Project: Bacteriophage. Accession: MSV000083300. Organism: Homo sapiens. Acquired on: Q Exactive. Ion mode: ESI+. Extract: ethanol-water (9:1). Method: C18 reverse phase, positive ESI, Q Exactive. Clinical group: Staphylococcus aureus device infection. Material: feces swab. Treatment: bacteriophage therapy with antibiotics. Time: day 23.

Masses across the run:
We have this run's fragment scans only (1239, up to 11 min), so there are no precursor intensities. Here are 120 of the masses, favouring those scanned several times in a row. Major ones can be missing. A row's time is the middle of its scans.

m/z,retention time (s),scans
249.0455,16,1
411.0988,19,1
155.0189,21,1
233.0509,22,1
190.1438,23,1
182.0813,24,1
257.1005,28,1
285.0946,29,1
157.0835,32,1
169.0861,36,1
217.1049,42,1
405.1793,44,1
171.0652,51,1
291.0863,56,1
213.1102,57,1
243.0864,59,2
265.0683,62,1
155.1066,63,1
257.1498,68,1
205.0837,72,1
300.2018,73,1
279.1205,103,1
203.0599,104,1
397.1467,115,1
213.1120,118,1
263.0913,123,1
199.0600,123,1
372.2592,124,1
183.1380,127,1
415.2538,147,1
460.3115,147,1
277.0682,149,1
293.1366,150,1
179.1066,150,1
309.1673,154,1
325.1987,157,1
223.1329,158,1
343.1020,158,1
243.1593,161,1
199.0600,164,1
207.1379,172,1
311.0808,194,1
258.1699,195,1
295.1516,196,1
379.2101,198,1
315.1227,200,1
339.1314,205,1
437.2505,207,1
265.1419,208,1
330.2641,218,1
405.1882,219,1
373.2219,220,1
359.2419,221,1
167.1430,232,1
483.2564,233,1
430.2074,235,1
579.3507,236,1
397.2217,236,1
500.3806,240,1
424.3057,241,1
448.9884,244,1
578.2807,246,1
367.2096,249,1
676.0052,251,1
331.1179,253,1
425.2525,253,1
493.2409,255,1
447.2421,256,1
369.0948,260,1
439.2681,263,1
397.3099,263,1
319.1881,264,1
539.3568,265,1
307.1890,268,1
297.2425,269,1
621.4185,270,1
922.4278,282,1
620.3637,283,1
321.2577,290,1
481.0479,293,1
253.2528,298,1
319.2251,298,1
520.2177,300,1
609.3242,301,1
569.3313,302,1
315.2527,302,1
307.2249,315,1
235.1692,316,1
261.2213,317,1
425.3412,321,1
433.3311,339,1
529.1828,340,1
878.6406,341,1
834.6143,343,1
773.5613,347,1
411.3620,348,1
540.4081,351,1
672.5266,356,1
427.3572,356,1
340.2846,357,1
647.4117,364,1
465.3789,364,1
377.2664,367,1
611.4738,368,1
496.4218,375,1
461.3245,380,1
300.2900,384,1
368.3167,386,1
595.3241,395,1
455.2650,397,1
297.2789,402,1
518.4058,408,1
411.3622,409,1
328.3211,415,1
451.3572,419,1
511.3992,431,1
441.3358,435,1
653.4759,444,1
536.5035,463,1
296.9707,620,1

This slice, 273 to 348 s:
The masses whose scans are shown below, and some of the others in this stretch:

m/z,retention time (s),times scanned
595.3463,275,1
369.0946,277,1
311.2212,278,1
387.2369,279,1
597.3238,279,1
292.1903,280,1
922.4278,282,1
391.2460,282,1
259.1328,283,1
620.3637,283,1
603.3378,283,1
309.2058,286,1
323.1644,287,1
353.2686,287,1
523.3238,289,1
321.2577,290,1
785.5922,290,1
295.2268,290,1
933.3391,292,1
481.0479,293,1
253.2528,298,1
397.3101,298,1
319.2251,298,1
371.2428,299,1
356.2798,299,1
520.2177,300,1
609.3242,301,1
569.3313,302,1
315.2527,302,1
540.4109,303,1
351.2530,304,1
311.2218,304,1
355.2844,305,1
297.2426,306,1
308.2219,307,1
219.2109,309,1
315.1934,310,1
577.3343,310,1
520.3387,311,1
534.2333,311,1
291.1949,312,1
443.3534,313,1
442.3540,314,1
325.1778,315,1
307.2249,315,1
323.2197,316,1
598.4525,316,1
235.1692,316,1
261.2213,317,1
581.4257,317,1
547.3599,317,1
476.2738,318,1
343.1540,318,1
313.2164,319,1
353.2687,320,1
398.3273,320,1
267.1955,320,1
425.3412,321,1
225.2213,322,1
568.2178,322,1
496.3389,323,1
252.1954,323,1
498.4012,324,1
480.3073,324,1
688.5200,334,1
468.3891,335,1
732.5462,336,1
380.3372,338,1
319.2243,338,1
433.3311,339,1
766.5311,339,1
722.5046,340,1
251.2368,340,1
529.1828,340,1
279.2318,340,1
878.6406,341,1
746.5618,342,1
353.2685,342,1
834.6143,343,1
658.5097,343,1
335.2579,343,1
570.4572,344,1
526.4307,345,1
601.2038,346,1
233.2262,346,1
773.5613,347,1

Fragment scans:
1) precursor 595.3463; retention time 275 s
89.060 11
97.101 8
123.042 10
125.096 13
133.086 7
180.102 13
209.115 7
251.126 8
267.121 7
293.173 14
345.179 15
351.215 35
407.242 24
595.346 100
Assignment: Low-mass fragments fit 133.086 C6H13O3+, 125.096 C8H13O+, 97.101 C7H13+, 89.060 C4H9O2+. Often a marker: 133.086 (polyethylene glycol unit), 89.060 (polyethylene glycol unit); isomers are possible.

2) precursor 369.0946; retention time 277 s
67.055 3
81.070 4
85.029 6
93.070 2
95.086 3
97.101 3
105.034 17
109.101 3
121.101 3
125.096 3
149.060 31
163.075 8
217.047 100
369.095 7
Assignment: Ranked ion formulas (unconfirmed): C13H22O10P+, score 0.65; C18H18NaO7+, score 0.28. Under C13H22O10P+: fragment formulas: 217.047 C5H14O7P+, 163.075 C10H11O2+, 149.060 C9H9O2+, 105.034 C7H5O+, 85.029 C4H5O2+.

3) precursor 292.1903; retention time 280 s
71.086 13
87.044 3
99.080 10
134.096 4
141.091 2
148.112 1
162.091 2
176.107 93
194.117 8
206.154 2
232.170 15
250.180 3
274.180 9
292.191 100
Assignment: Tentative composition C17H26NO3+. Estimated probability 0.68.
Peak assignments:
- 71.086: C5H11+
- 99.080: C6H11O+
- 134.096: C9H12N+
- 176.107: C11H14NO+
- 194.117: C11H16NO2+ loss of C6H10O
- 232.170: C15H22NO+ loss of C2H4O2
- 274.180: C17H24NO2+ loss of H2O
- 292.191: precursor

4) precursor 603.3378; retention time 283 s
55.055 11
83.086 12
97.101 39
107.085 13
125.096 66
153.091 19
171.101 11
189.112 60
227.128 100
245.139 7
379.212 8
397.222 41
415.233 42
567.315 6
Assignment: Ion formula C30H51O12+; adduct and structure open. Estimated probability 0.97.
Peak assignments:
- 55.055: C4H7+
- 83.086: C6H11+
- 97.101: C7H13+
- 107.085: C8H11+
- 125.096: C8H13O+
- 153.091: C9H13O2+
- 171.101: C9H15O3+
- 189.112: C9H17O4+
- 227.128: C12H19O4+
- 245.139: C12H21O5+
- 379.212: C21H31O6+
- 397.222: C21H33O7+
- 415.233: C21H35O8+
- 567.315: C30H47O10+ loss of 2 H2O

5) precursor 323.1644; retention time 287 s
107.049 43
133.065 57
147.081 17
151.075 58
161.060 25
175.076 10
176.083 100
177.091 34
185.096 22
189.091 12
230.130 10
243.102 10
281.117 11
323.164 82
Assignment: Precursor ion composition C21H23O3+; no structure assigned.
Peak assignments:
- 107.049: C7H7O+
- 133.065: C9H9O+
- 147.081: C10H11O+
- 151.075: C9H11O2+
- 161.060: C10H9O2+
- 175.076: C11H11O2+
- 176.083: C11H12O2+•
- 177.091: C11H13O2+
- 185.096: C13H13O+
- 189.091: C12H13O2+
- 243.102: C15H15O3+ loss of C6H8
- 281.117: C18H17O3+ loss of C3H6
- 323.164: precursor

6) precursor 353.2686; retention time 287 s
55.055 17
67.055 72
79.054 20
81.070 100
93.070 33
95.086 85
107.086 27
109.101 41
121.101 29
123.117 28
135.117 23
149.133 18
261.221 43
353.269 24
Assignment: Lipid MG 18:3 (C21H36O4, [M+H]+); chains and positions are not fixed. Estimated probability 0.93.
Peak assignments:
- 55.055: C4H7+
- 67.055: C5H7+
- 79.054: C6H7+
- 81.070: C6H9+
- 93.070: C7H9+
- 95.086: C7H11+
- 107.086: C8H11+
- 109.101: C8H13+
- 121.101: C9H13+
- 123.117: C9H15+
- 135.117: C10H15+
- 149.133: C11H17+
- 261.221: C18H29O+ loss of C3H8O3
- 353.269: precursor

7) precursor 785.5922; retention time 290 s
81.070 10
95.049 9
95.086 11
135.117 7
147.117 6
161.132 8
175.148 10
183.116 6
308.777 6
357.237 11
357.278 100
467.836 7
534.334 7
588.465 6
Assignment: Ion formula C48H81O8+; adduct and structure open. Estimated probability 0.98.
Peak assignments:
- 81.070: C6H9+
- 95.049: C6H7O+
- 95.086: C7H11+
- 135.117: C10H15+
- 147.117: C11H15+
- 161.132: C12H17+
- 175.148: C13H19+
- 183.116: C14H15+
- 357.278: C24H37O2+

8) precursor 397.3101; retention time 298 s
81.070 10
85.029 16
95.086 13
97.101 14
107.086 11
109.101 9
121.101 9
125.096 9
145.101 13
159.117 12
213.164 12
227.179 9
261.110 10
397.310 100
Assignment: Ion formula C27H41O2+; adduct and structure open. Estimated probability 0.91.
Peak assignments:
- 81.070: C6H9+
- 85.029: C4H5O2+
- 95.086: C7H11+
- 97.101: C7H13+
- 107.086: C8H11+
- 109.101: C8H13+
- 121.101: C9H13+
- 125.096: C8H13O+
- 145.101: C11H13+
- 159.117: C12H15+
- 213.164: C16H21+
- 227.179: C17H23+
- 397.310: precursor

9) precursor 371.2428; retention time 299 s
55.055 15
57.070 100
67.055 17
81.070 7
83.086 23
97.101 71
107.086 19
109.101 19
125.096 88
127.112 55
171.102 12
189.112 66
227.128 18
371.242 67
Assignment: Tentative composition C20H35O6+. Estimated probability 0.88.
Peak assignments:
- 55.055: C4H7+
- 57.070: C4H9+
- 67.055: C5H7+
- 81.070: C6H9+
- 83.086: C6H11+
- 97.101: C7H13+
- 107.086: C8H11+
- 109.101: C8H13+
- 125.096: C8H13O+
- 127.112: C8H15O+
- 171.102: C9H15O3+
- 189.112: C9H17O4+
- 227.128: C12H19O4+
- 371.242: precursor

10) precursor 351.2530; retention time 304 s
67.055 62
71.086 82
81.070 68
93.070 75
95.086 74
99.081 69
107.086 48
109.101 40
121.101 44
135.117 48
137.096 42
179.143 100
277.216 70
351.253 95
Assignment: Ion formula C21H35O4+; adduct and structure open. Estimated probability 1.00.
Peak assignments:
- 67.055: C5H7+
- 71.086: C5H11+
- 81.070: C6H9+
- 93.070: C7H9+
- 95.086: C7H11+
- 99.081: C6H11O+
- 107.086: C8H11+
- 109.101: C8H13+
- 121.101: C9H13+
- 135.117: C10H15+
- 137.096: C9H13O+
- 179.143: C12H19O+
- 277.216: C18H29O2+ loss of C3H6O2
- 351.253: precursor

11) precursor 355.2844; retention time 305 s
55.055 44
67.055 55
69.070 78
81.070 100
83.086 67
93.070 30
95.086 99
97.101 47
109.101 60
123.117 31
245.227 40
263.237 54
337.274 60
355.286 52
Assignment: Likely formula C21H38O4 ([M+H]+, ion C21H39O4+). Estimated probability 0.95. Class: Fatty Acyls.
Peak assignments:
- 55.055: C4H7+
- 67.055: C5H7+
- 69.070: C5H9+
- 81.070: C6H9+
- 83.086: C6H11+
- 93.070: C7H9+
- 95.086: C7H11+
- 97.101: C7H13+
- 109.101: C8H13+
- 123.117: C9H15+
- 245.227: C18H29+
- 263.237: C18H31O+ loss of C3H8O3
- 337.274: C21H37O3+ loss of H2O
- 355.286: precursor

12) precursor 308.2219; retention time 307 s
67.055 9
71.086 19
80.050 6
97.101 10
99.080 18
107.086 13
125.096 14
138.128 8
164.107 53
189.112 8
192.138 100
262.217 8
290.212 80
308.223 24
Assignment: Likely formula C18H29NO3 ([M+H]+, ion C18H30NO3+). Estimated probability 0.93.
Peak assignments:
- 67.055: C5H7+
- 71.086: C5H11+
- 80.050: C5H6N+
- 97.101: C7H13+
- 99.080: C6H11O+
- 107.086: C8H11+
- 125.096: C8H13O+
- 138.128: C9H16N+
- 164.107: C10H14NO+
- 192.138: C12H18NO+
- 262.217: C17H28NO+ loss of CH2O2
- 290.212: C18H28NO2+ loss of H2O
- 308.223: precursor

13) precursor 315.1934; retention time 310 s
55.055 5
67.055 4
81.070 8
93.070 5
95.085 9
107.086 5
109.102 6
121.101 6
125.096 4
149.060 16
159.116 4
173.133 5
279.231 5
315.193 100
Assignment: Ion formula C18H28NaO3+; adduct and structure open. This ion alone may not settle the call. Estimated probability 0.94.
Peak assignments:
- 55.055: C4H7+
- 67.055: C5H7+
- 81.070: C6H9+
- 93.070: C7H9+
- 95.085: C7H11+
- 107.086: C8H11+
- 109.102: C8H13+
- 121.101: C9H13+
- 125.096: C8H13O+
- 149.060: C9H9O2+
- 159.116: C12H15+
- 173.133: C13H17+
- 315.193: precursor

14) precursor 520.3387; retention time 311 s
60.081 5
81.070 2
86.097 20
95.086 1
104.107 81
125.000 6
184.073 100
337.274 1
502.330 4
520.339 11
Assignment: [M+H]+ of LPC 18:2, C26H50NO7P (rule-based lipid annotation). The chain is known only by its carbons and double bonds.
Peak assignments:
- 60.081: C3H10N+
- 86.097: C5H12N+
- 104.107: C5H14NO+
- 125.000: C2H6O4P+
- 184.073: C5H15NO4P+
- 502.330: C26H49NO6P+ loss of H2O
- 520.339: precursor

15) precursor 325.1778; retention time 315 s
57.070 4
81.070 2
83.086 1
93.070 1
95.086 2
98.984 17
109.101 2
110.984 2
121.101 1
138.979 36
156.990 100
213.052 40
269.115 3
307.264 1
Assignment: Likely formula C14H29O6P ([M+H]+, ion C14H30O6P+). Estimated probability 0.90. Class: Organic phosphonic acids and derivatives.
Peak assignments:
- 98.984: H4O4P+
- 138.979: C2H4O5P+
- 156.990: C2H6O6P+
- 213.052: C6H14O6P+

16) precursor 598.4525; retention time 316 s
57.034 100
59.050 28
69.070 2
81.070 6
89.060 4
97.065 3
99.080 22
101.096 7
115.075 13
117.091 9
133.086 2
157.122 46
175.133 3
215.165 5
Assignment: Likely formula C30H60O10 ([M+NH4]+, ion C30H64NO10+). Estimated probability 0.95. Class: Organooxygen compounds.
Peak assignments:
- 57.034: C3H5O+
- 59.050: C3H7O+
- 81.070: C6H9+
- 89.060: C4H9O2+
- 99.080: C6H11O+
- 101.096: C6H13O+
- 115.075: C6H11O2+
- 117.091: C6H13O2+
- 157.122: C9H17O2+
- 215.165: C12H23O3+
Ranked candidates for C30H60O10 [M+NH4]+:
- C=CCOCC(C)OCC(C)OCC(C)OCC(C)OCC(C)OCC(C)OCC(C)OCC(C)OCC(C)O (in silico) (18%)
- C=CCOC(C)COC(C)COC(C)COC(C)COC(C)COC(C)COC(C)COC(C)COC(C)CO (in silico) (5%)
- something else (77%)

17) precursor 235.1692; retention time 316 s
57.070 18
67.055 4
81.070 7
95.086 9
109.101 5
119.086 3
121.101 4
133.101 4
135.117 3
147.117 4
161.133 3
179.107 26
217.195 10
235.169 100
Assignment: Likely formula C15H22O2 ([M+H]+, ion C15H23O2+). Estimated probability 0.98.
Peak assignments:
- 57.070: C4H9+
- 67.055: C5H7+
- 81.070: C6H9+
- 95.086: C7H11+
- 109.101: C8H13+
- 119.086: C9H11+
- 121.101: C9H13+
- 133.101: C10H13+
- 135.117: C10H15+
- 147.117: C11H15+ loss of C4H8O2
- 161.133: C12H17+ loss of C3H6O2
- 179.107: C11H15O2+ loss of C4H8
- 235.169: precursor
Ranked candidates for C15H22O2 [M+H]+:
- 3,5-Ditert-butyl-4-hydroxybenzaldehyde, CC(C)(C)c1cc(C=O)cc(C(C)(C)C)c1O (22%)
- 3,5-Di-tert-butylsalicylaldehyde, CC(C)(C)c1cc(C=O)c(O)c(C(C)(C)C)c1 (13%)
- 3,5-Di-tert-butylbenzoic acid, CC(C)(C)c1cc(C(=O)O)cc(C(C)(C)C)c1 (4%)
- something else (61%)

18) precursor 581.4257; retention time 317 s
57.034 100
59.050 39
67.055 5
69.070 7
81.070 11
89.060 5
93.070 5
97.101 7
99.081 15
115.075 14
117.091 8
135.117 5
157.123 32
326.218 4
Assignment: Comes out with scan 16, and together they fit one molecule, C30H60O10, as [M+NH4]+ there and [M+H]+ here. So this ion is probably C30H61O10+.
Peak assignments:
- 57.034: C3H5O+
- 59.050: C3H7O+
- 67.055: C5H7+
- 69.070: C5H9+
- 81.070: C6H9+
- 89.060: C4H9O2+
- 93.070: C7H9+
- 97.101: C7H13+
- 99.081: C6H11O+
- 115.075: C6H11O2+
- 117.091: C6H13O2+
- 135.117: C10H15+
- 157.123: C9H17O2+
Ranked candidates:
- C=CCOCC(C)OCC(C)OCC(C)OCC(C)OCC(C)OCC(C)OCC(C)OCC(C)OCC(C)O as [M+H]+ (in silico) (9%)
- PPG (10), CC(O)COC(C)COC(C)COC(C)COC(C)COC(C)COC(C)COC(C)COC(C)COC(C)CO as [M+H-H2O]+ (9%)
- C=CCOC(C)COC(C)COC(C)COC(C)COC(C)COC(C)COC(C)COC(C)COC(C)CO as [M+H]+ (in silico) (5%)
- C=CCOCC(C)OCC(C)OCC(C)OCC(C)O as [2M+H]+ (5%)
- something else (72%)

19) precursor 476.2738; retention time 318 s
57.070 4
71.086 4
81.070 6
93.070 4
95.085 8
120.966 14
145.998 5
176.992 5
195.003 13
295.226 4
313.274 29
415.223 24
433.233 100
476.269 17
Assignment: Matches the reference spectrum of LPE 16:0: C21H44NO7P, ion [M+Na]+. Branching and the place of the chain on the backbone are not determined. Compound class: lysophosphatidylethanolamine.
Peak assignments:
- 57.070: C4H9+
- 71.086: C5H11+
- 81.070: C6H9+
- 95.085: C7H11+
- 145.998: C2H6NNaO3P+
- 176.992: C3H7NaO5P+
- 195.003: C3H9NaO6P+
- 313.274: C19H37O3+
- 415.223: C19H37NaO6P+ loss of C2H7NO
- 433.233: C19H39NaO7P+ loss of C2H5N

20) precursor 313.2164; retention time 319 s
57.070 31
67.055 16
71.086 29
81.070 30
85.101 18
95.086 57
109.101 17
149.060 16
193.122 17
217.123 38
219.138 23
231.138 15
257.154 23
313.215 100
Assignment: Ion formula C21H29O2+; adduct and structure open. Estimated probability 1.00.
Peak assignments:
- 57.070: C4H9+
- 67.055: C5H7+
- 71.086: C5H11+
- 81.070: C6H9+
- 85.101: C6H13+
- 95.086: C7H11+
- 109.101: C8H13+
- 149.060: C9H9O2+
- 193.122: C12H17O2+
- 217.123: C14H17O2+ loss of C7H12
- 219.138: C14H19O2+ loss of C7H10
- 231.138: C15H19O2+ loss of C6H10
- 257.154: C17H21O2+ loss of C4H8
- 313.215: precursor

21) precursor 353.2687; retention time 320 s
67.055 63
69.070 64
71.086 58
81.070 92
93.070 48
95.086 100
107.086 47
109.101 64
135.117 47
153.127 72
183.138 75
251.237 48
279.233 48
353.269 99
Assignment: Tentatively the lipid MG 18:2;O (C21H38O5, [M+H-H2O]+). Estimated probability 0.53.
Peak assignments:
- 67.055: C5H7+
- 69.070: C5H9+
- 71.086: C5H11+
- 81.070: C6H9+
- 93.070: C7H9+
- 95.086: C7H11+
- 107.086: C8H11+
- 109.101: C8H13+
- 135.117: C10H15+
- 153.127: C10H17O+
- 183.138: C11H19O2+
- 251.237: C17H31O+
- 279.233: C18H31O2+ loss of C3H6O2
- 353.269: precursor

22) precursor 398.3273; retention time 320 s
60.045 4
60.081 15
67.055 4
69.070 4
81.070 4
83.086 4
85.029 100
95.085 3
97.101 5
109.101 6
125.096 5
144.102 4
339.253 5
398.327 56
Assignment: Lipid: CAR 16:1 (C23H43NO4, [M+H]+). Double-bond position and branching are not determined.
Peak assignments:
- 60.081: C3H10N+
- 67.055: C5H7+
- 69.070: C5H9+
- 83.086: C6H11+
- 85.029: C4H5O2+
- 97.101: C7H13+
- 109.101: C8H13+
- 125.096: C8H13O+
- 339.253: C20H35O4+ loss of C3H9N
- 398.327: precursor

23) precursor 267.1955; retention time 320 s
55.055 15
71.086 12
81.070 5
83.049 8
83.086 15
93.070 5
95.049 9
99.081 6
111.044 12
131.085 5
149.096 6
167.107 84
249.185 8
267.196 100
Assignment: Ion formula C16H27O3+; adduct and structure open. Estimated probability 1.00.
Peak assignments:
- 55.055: C4H7+
- 71.086: C5H11+
- 81.070: C6H9+
- 83.049: C5H7O+
- 83.086: C6H11+
- 93.070: C7H9+
- 95.049: C6H7O+
- 99.081: C6H11O+
- 111.044: C6H7O2+
- 131.085: C10H11+
- 149.096: C10H13O+
- 167.107: C10H15O2+
- 249.185: C16H25O2+ loss of H2O
- 267.196: precursor

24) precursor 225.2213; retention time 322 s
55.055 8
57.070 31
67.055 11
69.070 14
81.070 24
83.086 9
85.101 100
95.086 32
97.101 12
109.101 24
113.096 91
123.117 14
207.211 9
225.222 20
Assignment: Ion formula C15H29O+; adduct and structure open. Estimated probability 0.99.
Peak assignments:
- 55.055: C4H7+
- 57.070: C4H9+
- 67.055: C5H7+
- 69.070: C5H9+
- 81.070: C6H9+
- 83.086: C6H11+
- 85.101: C6H13+
- 95.086: C7H11+
- 97.101: C7H13+
- 109.101: C8H13+
- 113.096: C7H13O+
- 123.117: C9H15+
- 207.211: C15H27+ loss of H2O
- 225.222: precursor

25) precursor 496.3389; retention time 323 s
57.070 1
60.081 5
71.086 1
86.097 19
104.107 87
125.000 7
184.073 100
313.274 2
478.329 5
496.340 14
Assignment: lysophosphatidylcholine; LPC 16:0; C24H50NO7P; [M+H]+.
Peak assignments:
- 60.081: C3H10N+
- 86.097: C5H12N+
- 104.107: C5H14NO+
- 125.000: C2H6O4P+
- 184.073: C5H15NO4P+
- 478.329: C24H49NO6P+ loss of H2O
- 496.340: precursor

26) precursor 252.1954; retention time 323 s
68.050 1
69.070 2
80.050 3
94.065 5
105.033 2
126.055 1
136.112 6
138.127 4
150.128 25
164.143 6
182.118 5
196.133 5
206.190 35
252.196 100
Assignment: Ion formula C15H26NO2+; adduct and structure open. Estimated probability 1.00.
Peak assignments:
- 68.050: C4H6N+
- 69.070: C5H9+
- 80.050: C5H6N+
- 94.065: C6H8N+
- 105.033: C7H5O+
- 136.112: C9H14N+
- 138.127: C9H16N+
- 150.128: C10H16N+
- 164.143: C11H18N+ loss of C4H8O2
- 182.118: C10H16NO2+ loss of C5H10
- 196.133: C11H18NO2+ loss of C4H8
- 206.190: C14H24N+ loss of CH2O2
- 252.196: precursor

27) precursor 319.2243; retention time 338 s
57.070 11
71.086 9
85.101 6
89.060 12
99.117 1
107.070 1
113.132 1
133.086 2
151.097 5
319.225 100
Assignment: Ion formula C18H32NaO3+; adduct and structure open. This ion alone may not settle the call. Estimated probability 0.96.
Peak assignments:
- 57.070: C4H9+
- 71.086: C5H11+
- 85.101: C6H13+
- 99.117: C7H15+
- 107.070: C4H11O3+
- 113.132: C8H17+
- 319.225: precursor

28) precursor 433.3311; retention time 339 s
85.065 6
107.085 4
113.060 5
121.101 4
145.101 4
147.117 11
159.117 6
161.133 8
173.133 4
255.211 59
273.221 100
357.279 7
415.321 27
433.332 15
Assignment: [M+H]+ of C27H44O4; a weak lead is Barbourgenin, CC1C2C(CC3C4CCC5CC(O)CCC5(C)C4CCC32C)OC12CCC(CO)CO2 or something close to it. Estimated probability 0.51.
Peak assignments:
- 85.065: C5H9O+
- 113.060: C6H9O2+
- 145.101: C11H13+
- 147.117: C11H15+
- 159.117: C12H15+
- 161.133: C12H17+
- 173.133: C13H17+
- 255.211: C19H27+
- 273.221: C19H29O+
- 357.279: C24H37O2+ loss of C3H8O2
- 415.321: C27H43O3+ loss of H2O
- 433.332: precursor
Ranked candidates for C27H44O4 [M+H]+:
- Barbourgenin, CC1C2C(CC3C4CCC5CC(O)CCC5(C)C4CCC32C)OC12CCC(CO)CO2 (5%)
- CC1C2C(CC3C4CCC5CC(O)CCC5(C)C4CCC32C)OC12CCC(C)(O)CO2 (5%)
- CC1COC2(OC3CC4C5CCC6CC(O)CCC6(C)C5CCC4(C)C3C2C)C(O)C1 (4%)
- CC1COC(C2(O)OC3CC4C5CCC6CC(O)CCC6(C)C5CCC4(C)C3C2C)C1 (3%)
- something else (83%)

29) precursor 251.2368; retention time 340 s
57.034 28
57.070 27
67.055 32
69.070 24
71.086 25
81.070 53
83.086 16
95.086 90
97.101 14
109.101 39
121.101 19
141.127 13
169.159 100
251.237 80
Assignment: Ion formula C17H31O+; adduct and structure open. Estimated probability 1.00. Class: Organooxygen compounds.
Peak assignments:
- 57.034: C3H5O+
- 57.070: C4H9+
- 67.055: C5H7+
- 69.070: C5H9+
- 71.086: C5H11+
- 81.070: C6H9+
- 83.086: C6H11+
- 95.086: C7H11+
- 97.101: C7H13+
- 109.101: C8H13+
- 121.101: C9H13+
- 141.127: C9H17O+
- 169.159: C11H21O+ loss of C6H10
- 251.237: precursor

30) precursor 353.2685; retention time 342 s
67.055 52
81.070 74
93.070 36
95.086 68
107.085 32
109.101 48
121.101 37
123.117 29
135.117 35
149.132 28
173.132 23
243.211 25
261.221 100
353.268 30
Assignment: Lipid MG 18:3 (C21H36O4, [M+H]+); chains and positions are not fixed. Estimated probability 0.93.
Peak assignments:
- 67.055: C5H7+
- 81.070: C6H9+
- 93.070: C7H9+
- 95.086: C7H11+
- 107.085: C8H11+
- 109.101: C8H13+
- 121.101: C9H13+
- 123.117: C9H15+
- 135.117: C10H15+
- 149.132: C11H17+
- 173.132: C13H17+
- 243.211: C18H27+
- 261.221: C18H29O+ loss of C3H8O3
- 353.268: precursor

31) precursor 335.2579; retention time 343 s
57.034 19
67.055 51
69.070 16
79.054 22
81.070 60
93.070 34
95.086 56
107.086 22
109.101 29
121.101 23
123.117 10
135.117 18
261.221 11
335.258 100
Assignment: Elutes with scan 30, and the two masses fit one molecule, C21H36O4, as [M+H]+ there and [M+H-H2O]+ here. The ion is then C21H35O3+.
Peak assignments:
- 57.034: C3H5O+
- 67.055: C5H7+
- 69.070: C5H9+
- 79.054: C6H7+
- 81.070: C6H9+
- 93.070: C7H9+
- 95.086: C7H11+
- 107.086: C8H11+
- 109.101: C8H13+
- 121.101: C9H13+
- 123.117: C9H15+
- 135.117: C10H15+
- 261.221: C18H29O+ loss of C3H6O2
- 335.258: precursor

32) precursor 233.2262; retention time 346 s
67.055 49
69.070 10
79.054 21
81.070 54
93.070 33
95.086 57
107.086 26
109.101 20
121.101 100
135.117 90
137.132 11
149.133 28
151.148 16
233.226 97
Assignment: Ion formula C17H29+; adduct and structure open. Estimated probability 1.00.
Peak assignments:
- 67.055: C5H7+
- 69.070: C5H9+
- 79.054: C6H7+
- 81.070: C6H9+
- 93.070: C7H9+
- 95.086: C7H11+
- 107.086: C8H11+
- 109.101: C8H13+
- 121.101: C9H13+
- 135.117: C10H15+ loss of C7H14
- 137.132: C10H17+ loss of C7H12
- 149.133: C11H17+ loss of C6H12
- 151.148: C11H19+ loss of C6H10
- 233.226: precursor

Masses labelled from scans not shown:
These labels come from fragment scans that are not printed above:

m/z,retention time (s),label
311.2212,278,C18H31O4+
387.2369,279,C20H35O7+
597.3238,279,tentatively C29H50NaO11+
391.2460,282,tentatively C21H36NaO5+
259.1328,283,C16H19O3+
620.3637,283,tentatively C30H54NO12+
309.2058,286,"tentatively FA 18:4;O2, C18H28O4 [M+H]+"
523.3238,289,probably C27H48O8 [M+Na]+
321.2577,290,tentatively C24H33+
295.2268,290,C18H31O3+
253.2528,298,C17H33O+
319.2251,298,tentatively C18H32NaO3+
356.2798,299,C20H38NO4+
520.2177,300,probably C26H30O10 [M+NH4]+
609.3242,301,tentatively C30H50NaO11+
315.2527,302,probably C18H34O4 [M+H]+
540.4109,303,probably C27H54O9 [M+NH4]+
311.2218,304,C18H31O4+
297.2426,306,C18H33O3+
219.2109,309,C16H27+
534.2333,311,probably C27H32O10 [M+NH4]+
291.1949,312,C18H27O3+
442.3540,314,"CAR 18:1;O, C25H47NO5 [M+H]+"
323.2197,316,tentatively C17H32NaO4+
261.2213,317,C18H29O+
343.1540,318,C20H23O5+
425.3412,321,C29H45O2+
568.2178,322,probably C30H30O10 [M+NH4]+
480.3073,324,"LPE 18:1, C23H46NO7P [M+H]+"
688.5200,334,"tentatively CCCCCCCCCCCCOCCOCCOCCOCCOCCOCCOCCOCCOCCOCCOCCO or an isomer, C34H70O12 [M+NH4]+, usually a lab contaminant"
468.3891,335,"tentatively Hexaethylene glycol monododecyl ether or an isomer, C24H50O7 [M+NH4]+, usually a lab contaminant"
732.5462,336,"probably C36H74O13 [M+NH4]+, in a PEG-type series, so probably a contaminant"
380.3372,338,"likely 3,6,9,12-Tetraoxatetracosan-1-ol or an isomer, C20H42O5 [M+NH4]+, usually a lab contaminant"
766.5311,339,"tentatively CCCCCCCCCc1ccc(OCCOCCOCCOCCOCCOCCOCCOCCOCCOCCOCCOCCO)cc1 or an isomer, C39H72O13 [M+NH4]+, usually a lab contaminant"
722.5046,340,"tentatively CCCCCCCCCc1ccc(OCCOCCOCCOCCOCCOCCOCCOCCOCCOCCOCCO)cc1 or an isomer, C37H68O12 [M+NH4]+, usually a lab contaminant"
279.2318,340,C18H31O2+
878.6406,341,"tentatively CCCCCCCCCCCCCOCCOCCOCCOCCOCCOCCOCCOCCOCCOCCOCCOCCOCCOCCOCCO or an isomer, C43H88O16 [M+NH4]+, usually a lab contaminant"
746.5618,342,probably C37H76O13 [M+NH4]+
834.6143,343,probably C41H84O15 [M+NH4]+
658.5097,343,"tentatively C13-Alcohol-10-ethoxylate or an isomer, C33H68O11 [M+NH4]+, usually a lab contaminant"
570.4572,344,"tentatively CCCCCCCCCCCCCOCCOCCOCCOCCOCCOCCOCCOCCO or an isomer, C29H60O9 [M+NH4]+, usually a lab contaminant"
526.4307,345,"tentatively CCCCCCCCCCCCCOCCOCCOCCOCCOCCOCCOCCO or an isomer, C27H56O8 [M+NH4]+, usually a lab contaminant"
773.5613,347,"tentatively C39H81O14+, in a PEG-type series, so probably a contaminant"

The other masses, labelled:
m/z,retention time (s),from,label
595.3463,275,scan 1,not assigned
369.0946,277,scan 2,not assigned
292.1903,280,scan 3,tentatively C17H26NO3+
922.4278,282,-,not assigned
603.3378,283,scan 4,C30H51O12+
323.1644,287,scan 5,C21H23O3+
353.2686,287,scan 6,"MG 18:3, C21H36O4 [M+H]+"
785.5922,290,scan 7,C48H81O8+
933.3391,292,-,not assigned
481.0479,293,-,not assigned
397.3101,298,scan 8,C27H41O2+
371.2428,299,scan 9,tentatively C20H35O6+
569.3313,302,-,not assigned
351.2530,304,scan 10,C21H35O4+
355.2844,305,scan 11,probably C21H38O4 [M+H]+
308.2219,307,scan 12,probably C18H29NO3 [M+H]+
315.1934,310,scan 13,probably C18H28NaO3+
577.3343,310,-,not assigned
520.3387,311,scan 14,"LPC 18:2, C26H50NO7P [M+H]+"
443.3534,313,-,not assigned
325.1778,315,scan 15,probably C14H29O6P [M+H]+
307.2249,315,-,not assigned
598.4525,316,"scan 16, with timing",probably [M+NH4]+ of the molecule that gives 581.4257 (C30H60O10)
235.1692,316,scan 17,probably C15H22O2 [M+H]+
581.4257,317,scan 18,probably C30H60O10 [M+H]+
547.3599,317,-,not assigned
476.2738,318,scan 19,"putatively LPE 16:0, C21H44NO7P [M+Na]+"
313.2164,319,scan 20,C21H29O2+
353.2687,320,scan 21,"tentatively MG 18:2;O, C21H38O5 [M+H-H2O]+"
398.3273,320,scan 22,"CAR 16:1, C23H43NO4 [M+H]+"
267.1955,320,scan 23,C16H27O3+
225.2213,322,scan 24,C15H29O+
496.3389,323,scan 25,"LPC 16:0, C24H50NO7P [M+H]+"
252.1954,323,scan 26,C15H26NO2+
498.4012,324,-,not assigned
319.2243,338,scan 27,probably C18H32NaO3+
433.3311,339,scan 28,"tentatively Barbourgenin or an isomer, C27H44O4 [M+H]+"
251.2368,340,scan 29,C17H31O+
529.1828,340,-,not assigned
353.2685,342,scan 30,"MG 18:3, C21H36O4 [M+H]+"
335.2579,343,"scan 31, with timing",probably [M+H-H2O]+ of the molecule that gives 353.2685 (MG 18:3)
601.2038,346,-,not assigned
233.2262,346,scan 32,C17H29+

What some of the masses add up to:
- At 317 s, 2 masses probably come from one molecule, C30H60O10: 581.4257 [M+H]+ and 598.4525 [M+NH4]+.
- At 342 s, 2 masses probably come from one molecule, MG 18:3 (C21H36O4): 353.2685 [M+H]+ and 335.2579 [M+H-H2O]+.